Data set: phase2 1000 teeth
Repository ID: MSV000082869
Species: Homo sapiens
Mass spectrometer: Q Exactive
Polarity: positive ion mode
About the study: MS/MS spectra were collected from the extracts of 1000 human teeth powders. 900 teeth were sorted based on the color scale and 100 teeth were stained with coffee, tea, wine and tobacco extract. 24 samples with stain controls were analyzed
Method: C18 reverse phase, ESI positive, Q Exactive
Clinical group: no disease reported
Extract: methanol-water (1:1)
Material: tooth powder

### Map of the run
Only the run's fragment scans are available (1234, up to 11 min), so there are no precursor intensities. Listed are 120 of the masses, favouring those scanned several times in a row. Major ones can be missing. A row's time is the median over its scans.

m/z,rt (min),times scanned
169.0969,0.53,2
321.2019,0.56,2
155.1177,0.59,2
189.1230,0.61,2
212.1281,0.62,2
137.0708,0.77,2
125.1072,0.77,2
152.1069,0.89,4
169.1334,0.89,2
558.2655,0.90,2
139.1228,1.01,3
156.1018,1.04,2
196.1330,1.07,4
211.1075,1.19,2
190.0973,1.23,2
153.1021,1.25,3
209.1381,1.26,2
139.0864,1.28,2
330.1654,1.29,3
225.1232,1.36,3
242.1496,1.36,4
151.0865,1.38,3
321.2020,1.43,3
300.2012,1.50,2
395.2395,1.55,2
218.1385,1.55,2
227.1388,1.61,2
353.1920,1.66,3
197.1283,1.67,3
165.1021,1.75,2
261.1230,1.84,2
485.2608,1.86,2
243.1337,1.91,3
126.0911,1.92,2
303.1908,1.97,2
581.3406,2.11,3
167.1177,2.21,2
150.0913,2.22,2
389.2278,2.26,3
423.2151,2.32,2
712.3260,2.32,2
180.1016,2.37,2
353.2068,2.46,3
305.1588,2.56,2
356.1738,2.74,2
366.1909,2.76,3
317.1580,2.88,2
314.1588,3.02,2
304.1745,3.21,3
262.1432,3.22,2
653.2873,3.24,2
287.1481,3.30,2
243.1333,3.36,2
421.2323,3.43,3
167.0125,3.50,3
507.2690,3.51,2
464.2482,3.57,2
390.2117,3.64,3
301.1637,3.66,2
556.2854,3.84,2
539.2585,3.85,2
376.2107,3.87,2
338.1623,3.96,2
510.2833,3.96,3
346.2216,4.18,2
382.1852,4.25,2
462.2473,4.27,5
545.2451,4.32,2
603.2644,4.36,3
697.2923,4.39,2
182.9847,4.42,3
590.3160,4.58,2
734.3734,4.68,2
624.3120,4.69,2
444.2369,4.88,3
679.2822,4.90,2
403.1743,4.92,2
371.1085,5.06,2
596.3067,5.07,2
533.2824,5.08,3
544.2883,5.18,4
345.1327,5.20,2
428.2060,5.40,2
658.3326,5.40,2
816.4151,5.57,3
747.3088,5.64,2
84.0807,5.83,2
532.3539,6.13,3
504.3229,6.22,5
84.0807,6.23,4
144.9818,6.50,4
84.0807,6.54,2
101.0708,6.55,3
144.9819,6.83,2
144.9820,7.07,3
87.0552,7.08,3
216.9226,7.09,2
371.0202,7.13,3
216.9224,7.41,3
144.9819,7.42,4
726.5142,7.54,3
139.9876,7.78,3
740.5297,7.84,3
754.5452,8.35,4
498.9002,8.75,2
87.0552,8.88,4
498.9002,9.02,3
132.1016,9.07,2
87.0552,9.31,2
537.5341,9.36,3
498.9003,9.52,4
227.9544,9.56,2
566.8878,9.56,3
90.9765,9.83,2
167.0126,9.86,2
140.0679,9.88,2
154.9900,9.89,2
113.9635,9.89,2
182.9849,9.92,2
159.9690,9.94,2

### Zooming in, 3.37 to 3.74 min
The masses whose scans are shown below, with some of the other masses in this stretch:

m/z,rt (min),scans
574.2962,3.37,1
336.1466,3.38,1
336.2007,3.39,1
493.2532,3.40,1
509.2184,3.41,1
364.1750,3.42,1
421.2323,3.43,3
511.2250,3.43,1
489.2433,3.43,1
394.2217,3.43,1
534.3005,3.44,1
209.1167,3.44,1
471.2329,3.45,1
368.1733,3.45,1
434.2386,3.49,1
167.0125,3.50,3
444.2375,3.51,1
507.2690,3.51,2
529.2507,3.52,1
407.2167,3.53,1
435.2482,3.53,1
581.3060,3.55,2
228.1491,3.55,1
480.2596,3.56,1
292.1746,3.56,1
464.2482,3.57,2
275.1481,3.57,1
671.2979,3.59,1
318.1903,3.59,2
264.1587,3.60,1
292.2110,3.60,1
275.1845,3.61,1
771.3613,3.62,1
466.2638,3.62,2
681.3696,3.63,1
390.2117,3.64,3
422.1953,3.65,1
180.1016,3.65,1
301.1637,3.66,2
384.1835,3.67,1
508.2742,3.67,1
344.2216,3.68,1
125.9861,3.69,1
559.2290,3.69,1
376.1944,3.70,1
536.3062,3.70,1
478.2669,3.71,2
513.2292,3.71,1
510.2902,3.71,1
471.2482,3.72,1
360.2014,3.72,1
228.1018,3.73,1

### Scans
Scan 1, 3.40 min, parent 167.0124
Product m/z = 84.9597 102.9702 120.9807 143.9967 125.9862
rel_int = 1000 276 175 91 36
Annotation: Likely inorganic or metal-containing ion. (p = 0.80)

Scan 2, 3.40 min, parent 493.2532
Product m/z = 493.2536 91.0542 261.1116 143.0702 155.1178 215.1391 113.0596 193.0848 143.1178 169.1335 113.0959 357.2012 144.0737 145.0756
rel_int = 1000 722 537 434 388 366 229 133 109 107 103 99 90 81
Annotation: Best ion formula, uncertain: C25H37N2O8+. (p = 0.58)

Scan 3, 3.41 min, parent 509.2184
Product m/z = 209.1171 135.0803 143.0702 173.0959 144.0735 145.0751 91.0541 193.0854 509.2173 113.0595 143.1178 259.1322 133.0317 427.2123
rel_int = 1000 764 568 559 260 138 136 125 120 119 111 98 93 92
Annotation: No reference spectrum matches. No confident formula. Fragments with one fitting formula: 145.0751 C9H9N2+, 91.0541 C7H7+.

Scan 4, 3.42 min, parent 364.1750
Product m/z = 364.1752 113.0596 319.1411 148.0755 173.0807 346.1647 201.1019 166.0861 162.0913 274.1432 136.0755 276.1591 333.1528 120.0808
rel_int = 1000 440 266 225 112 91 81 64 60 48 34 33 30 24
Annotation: C19H26NO6+; most likely C19H25NO6 as [M+H]+. No structure assigned. (p = 0.92)

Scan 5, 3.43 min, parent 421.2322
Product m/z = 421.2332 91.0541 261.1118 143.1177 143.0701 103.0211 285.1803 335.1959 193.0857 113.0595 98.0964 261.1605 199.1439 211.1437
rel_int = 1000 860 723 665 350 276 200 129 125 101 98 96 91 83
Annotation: C22H33N2O6+; most likely C22H32N2O6 as [M+H]+. No structure assigned. (p = 0.94) Likely class: Benzene and substituted derivatives.

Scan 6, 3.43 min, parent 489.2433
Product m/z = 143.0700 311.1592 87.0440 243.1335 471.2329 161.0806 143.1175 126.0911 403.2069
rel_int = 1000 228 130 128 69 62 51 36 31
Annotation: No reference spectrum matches. Formula candidates: C22H37N2O10+ 0.57. The first would be C22H36N2O10 as [M+H]+. Fragments with one fitting formula: 87.0440 C4H7O2+.

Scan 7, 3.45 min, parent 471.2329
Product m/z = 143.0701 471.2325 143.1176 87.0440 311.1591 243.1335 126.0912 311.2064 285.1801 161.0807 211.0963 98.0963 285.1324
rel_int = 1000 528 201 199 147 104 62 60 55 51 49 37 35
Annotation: Best ion formula, uncertain: C25H36NaO7+. This ion alone may not settle the call. (p = 0.61)

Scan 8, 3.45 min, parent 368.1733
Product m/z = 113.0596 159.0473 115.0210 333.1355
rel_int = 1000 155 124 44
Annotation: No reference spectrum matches. Formula candidates: C15H30NO7S+ 0.35.

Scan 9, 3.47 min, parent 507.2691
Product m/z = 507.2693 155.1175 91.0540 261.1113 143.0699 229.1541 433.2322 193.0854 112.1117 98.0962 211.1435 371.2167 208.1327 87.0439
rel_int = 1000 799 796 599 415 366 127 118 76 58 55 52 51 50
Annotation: C26H39N2O8+; most likely C26H38N2O8 as [M+H]+. No structure assigned. (p = 0.94)

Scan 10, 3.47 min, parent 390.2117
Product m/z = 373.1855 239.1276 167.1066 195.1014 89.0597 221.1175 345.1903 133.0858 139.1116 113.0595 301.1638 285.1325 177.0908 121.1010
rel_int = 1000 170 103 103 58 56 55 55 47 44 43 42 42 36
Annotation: C18H32NO8+; most likely C18H28O8 as [M+NH4]+. No structure assigned. (p = 0.97)

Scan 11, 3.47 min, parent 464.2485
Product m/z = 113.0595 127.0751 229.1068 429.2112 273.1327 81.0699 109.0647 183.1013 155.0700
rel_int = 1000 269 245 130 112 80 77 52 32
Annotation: C21H38NO10+; most likely C21H34O10 as [M+NH4]+. No structure assigned. This scan alone may not settle the call. (p = 0.77)

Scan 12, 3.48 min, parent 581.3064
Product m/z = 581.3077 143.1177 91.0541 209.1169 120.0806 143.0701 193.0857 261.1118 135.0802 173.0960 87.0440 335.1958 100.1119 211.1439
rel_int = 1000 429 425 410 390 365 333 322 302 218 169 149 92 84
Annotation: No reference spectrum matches. Formula candidates: C29H45N2O10+ 0.33. Fragments with one fitting formula: 120.0806 C8H10N+, 100.1119 C6H14N+, 91.0541 C7H7+, 87.0440 C4H7O2+.

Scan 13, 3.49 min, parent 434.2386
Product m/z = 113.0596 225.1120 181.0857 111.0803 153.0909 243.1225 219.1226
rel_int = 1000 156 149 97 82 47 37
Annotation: Assigned ions: 225.1120 C12H17O4+, 113.0596 C6H9O2+. C20H36NO9+; most likely C20H32O9 as [M+NH4]+. No structure assigned. (p = 0.98)

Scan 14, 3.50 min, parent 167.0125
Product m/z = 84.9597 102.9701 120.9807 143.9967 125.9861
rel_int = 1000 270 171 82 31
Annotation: Likely inorganic or metal-containing ion. (p = 0.80)

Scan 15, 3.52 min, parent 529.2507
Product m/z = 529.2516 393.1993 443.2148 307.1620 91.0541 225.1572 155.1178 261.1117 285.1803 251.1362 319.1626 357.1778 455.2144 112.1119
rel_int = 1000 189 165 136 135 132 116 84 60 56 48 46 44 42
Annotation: Appears at about the same time as scan 9, and together they fit one molecule, C26H38N2O8, as [M+H]+ there and [M+Na]+ here. That would make the ion C26H38N2NaO8+.

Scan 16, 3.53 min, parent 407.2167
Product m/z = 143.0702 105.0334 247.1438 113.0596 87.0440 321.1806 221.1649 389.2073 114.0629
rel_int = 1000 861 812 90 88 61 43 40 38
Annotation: C21H31N2O6+; most likely C21H30N2O6 as [M+H]+. No structure assigned. This scan alone may not settle the call. (p = 0.81)

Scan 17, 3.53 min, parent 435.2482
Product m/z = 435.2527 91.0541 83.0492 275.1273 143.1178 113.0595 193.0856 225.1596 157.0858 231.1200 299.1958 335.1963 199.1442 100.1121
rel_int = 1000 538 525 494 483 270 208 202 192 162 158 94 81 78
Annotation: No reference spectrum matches. Formula candidates: C23H35N2O6+ 0.67. The first would be C23H34N2O6 as [M+H]+. Under C23H35N2O6+: peaks explained: 275.1273 C16H19O4+, 193.0856 C11H13O3+, 143.1178 C7H15N2O+, 113.0595 C6H9O2+, 91.0541 C7H7+, 83.0492 C5H7O+.

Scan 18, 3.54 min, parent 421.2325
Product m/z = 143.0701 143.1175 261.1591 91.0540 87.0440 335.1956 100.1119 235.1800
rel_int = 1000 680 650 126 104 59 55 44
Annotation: Assigned product ions: 261.1591 C15H21N2O2+, 143.1175 C7H15N2O+, 143.0701 C7H11O3+. Best ion formula, uncertain: C22H33N2O6+. (p = 0.63).
Chance of each structure for C22H32N2O6 [M+H]+: 0.24 Hexoprenaline, Oc1ccc(C(O)CNCCCCCCNCC(O)c2ccc(O)c(O)c2)cc1O; 0.76 something else

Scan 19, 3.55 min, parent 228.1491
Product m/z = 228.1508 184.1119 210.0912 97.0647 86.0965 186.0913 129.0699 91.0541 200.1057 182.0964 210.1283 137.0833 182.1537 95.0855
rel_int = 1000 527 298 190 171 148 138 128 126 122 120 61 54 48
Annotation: C14H18N3+; most likely C14H17N3 as [M+H]+. No structure assigned. (p = 0.78)

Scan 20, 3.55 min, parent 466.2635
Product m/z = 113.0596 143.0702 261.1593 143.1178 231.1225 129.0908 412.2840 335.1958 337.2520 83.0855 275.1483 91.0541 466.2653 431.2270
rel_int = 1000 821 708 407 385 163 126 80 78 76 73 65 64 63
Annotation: Assigned ions: 143.0702 C7H11O3+, 113.0596 C6H9O2+. Best ion formula, uncertain: C21H40NO10+. (p = 0.60).
Chance of each structure for C21H36O10 [M+NH4]+: 0.05 CC(=O)OC1CC(OC2C(O)CC(OC3C(O)CC(C)OC3C)OC2C)OC(C)C1O; 0.04 CC(=O)OC1C(O)CC(OC2C(O)CC(OC3C(O)CC(C)OC3C)OC2C)OC1C; 0.03 COC1CC(OC2CCC(OC3CC(O)C(O)C(C)O3)C(C)O2)C(OC(C)=O)C(C)O1; 0.88 something else

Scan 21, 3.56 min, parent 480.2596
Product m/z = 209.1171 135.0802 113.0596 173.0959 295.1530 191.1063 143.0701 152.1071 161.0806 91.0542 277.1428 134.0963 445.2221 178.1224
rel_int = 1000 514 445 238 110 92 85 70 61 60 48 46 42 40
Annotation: Assigned product ions: 209.1171 C12H17O3+, 135.0802 C9H11O+, 113.0596 C6H9O2+. C25H38NO8+; most likely C25H34O8 as [M+NH4]+. No structure assigned. (p = 0.97) Likely class: Benzene and substituted derivatives.

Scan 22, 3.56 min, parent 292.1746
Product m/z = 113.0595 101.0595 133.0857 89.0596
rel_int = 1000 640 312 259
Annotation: Best ion formula, uncertain: C13H26NO6+. (p = 0.76)

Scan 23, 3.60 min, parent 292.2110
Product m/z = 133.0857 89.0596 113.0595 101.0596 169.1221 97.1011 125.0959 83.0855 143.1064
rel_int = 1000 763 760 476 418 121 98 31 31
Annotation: Best ion formula, uncertain: C14H30NO5+. (p = 0.66)

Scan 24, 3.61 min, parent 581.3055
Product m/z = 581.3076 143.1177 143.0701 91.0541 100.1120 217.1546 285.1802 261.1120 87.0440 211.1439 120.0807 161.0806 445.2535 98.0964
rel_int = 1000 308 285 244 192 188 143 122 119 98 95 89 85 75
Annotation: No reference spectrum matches. No confident formula. Fragments with one fitting formula: 120.0807 C8H10N+, 100.1120 C6H14N+, 98.0964 C6H12N+, 91.0541 C7H7+, 87.0440 C4H7O2+.

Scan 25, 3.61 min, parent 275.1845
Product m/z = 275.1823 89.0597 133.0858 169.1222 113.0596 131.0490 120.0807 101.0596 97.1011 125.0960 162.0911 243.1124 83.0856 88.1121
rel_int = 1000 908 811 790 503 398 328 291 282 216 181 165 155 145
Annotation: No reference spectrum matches. No confident formula. Fragments with one fitting formula: 120.0807 C8H10N+, 97.1011 C7H13+, 89.0597 C4H9O2+, 88.1121 C5H14N+, 83.0856 C6H11+.

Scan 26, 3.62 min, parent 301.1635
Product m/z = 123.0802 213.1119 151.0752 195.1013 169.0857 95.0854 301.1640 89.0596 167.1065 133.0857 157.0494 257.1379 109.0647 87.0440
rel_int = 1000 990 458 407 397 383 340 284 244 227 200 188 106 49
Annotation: Best ion formula, uncertain: C15H25O6+. This spectrum alone may not be enough to confirm it. (p = 0.63)

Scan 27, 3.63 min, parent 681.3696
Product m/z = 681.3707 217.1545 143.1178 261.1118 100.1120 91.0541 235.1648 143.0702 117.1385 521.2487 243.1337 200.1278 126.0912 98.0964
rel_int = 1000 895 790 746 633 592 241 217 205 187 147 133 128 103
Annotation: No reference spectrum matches. No confident formula. Fragments with one fitting formula: 117.1385 C6H17N2+, 100.1120 C6H14N+, 98.0964 C6H12N+, 91.0541 C7H7+.

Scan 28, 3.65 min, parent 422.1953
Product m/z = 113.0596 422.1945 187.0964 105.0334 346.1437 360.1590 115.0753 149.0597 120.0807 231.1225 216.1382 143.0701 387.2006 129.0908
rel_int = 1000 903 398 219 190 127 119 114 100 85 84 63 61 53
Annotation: C25H28NO5+; most likely C25H27NO5 as [M+H]+. No structure assigned. (p = 0.75)

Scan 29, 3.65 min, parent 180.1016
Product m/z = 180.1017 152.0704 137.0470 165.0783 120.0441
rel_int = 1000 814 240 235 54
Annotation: [M+H]+ of C10H13NO2; best candidate, uncertain: ethyl 4-(methylamino)benzoate, CCOC(=O)c1ccc(NC)cc1. (p = 0.54).
Chance of each structure for C10H13NO2 [M+H]+: 0.54 ethyl 4-(methylamino)benzoate, CCOC(=O)c1ccc(NC)cc1; 0.46 something else

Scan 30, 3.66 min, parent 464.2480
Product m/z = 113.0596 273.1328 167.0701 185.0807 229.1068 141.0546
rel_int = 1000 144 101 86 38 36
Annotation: Fragments: 273.1328 C13H21O6+, 113.0596 C6H9O2+. C21H38NO10+; most likely C21H34O10 as [M+NH4]+. No structure assigned. (p = 0.86)

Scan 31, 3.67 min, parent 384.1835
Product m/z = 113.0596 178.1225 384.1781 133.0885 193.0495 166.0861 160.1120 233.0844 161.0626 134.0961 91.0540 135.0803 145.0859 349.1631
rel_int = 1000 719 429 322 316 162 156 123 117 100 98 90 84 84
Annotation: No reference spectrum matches. Formula candidates: C19H30NO5S+ 0.57. The first would be C19H29NO5S as [M+H]+. Under C19H30NO5S+: assigned product ions: 233.0844 C10H17O4S+, 193.0495 C10H9O4+, 178.1225 C11H16NO+, 166.0861 C9H12NO2+, 160.1120 C11H14N+, 113.0596 C6H9O2+.

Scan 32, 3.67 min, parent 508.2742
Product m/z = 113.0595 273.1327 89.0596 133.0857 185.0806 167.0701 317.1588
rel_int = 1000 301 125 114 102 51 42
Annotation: C23H42NO11+; most likely C23H38O11 as [M+NH4]+. No structure assigned. (p = 0.85)

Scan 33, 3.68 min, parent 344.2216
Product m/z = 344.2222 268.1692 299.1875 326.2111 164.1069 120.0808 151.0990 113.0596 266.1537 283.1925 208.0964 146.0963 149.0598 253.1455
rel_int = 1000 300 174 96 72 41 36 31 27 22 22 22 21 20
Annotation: Fragment formulas: 326.2111 C21H28NO2+, 268.1692 C18H22NO+. C21H30NO3+; most likely C21H29NO3 as [M+H]+. No structure assigned. (p = 0.94)

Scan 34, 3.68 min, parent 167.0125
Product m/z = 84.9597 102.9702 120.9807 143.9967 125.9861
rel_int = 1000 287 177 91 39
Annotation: Likely inorganic or metal-containing ion. (p = 0.80)

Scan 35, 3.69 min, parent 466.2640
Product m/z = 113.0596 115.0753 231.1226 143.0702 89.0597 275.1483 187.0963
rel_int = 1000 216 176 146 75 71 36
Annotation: C21H40NO10+; most likely C21H36O10 as [M+NH4]+. No structure assigned. (p = 0.87) Likely class: Carboxylic acids and derivatives.

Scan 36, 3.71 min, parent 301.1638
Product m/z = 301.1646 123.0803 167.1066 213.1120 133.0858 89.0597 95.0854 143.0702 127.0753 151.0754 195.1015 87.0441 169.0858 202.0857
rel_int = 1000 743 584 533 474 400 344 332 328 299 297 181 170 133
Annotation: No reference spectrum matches. Formula candidates: C15H25O6+ 0.51. The first would be C15H24O6 as [M+H]+. Under C15H25O6+: fragment formulas: 213.1120 C11H17O4+, 167.1066 C10H15O2+, 123.0803 C8H11O+.

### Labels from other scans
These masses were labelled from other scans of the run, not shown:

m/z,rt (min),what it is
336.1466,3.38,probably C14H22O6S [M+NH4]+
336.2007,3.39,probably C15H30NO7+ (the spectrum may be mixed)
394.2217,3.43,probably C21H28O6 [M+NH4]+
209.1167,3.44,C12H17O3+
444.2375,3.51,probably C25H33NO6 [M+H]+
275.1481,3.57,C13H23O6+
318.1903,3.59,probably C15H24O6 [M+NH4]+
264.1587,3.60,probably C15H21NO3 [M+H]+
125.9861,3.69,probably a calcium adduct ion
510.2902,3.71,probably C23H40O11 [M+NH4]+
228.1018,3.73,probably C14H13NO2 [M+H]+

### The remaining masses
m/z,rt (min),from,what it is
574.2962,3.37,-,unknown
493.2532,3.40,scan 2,tentatively C25H37N2O8+
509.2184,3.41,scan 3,unknown
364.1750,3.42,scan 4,probably C19H25NO6 [M+H]+
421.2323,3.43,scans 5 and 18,probably C22H32N2O6 [M+H]+
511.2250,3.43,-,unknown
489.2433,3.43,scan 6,unknown
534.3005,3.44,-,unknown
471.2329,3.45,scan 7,tentatively C25H36NaO7+
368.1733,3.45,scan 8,unknown
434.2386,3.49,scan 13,probably C20H32O9 [M+NH4]+
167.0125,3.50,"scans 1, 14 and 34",probably an inorganic or metal-containing ion
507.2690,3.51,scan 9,probably C26H38N2O8 [M+H]+
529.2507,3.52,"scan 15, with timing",probably [M+Na]+ of the molecule that gives 507.2690 (C26H38N2O8)
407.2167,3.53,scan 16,probably C21H30N2O6 [M+H]+
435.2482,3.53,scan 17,unknown
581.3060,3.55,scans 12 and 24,unknown
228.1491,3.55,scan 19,probably C14H17N3 [M+H]+
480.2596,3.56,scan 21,probably C25H34O8 [M+NH4]+
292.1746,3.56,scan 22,tentatively C13H26NO6+
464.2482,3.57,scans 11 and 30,probably C21H34O10 [M+NH4]+
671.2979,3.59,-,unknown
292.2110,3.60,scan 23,tentatively C14H30NO5+
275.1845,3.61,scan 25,unknown
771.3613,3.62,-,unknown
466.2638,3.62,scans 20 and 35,probably C21H36O10 [M+NH4]+
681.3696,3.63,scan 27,unknown
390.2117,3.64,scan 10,probably C18H28O8 [M+NH4]+
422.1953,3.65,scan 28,probably C25H27NO5 [M+H]+
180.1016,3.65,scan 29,"tentatively ethyl 4-(methylamino)benzoate, C10H13NO2 [M+H]+"
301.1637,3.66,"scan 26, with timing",probably [M+H]+ of the molecule that gives 318.1903 (C15H24O6)
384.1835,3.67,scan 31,unknown
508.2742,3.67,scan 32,probably C23H38O11 [M+NH4]+
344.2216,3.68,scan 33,probably C21H29NO3 [M+H]+
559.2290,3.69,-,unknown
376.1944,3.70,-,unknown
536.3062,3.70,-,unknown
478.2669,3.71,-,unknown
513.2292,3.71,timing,probably [M+Na]+ of the molecule that gives 508.2742 (C23H38O11)
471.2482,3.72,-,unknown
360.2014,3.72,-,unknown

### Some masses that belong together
- At 3.51 min, 2 masses probably come from one molecule, C26H38N2O8: 507.2690 [M+H]+ and 529.2507 [M+Na]+.
- At 3.59 min, 2 masses probably come from one molecule, C15H24O6: 318.1903 [M+NH4]+ and 301.1637 [M+H]+.
- At 3.67 min, 2 masses probably come from one molecule, C23H38O11: 508.2742 [M+NH4]+ and 513.2292 [M+Na]+.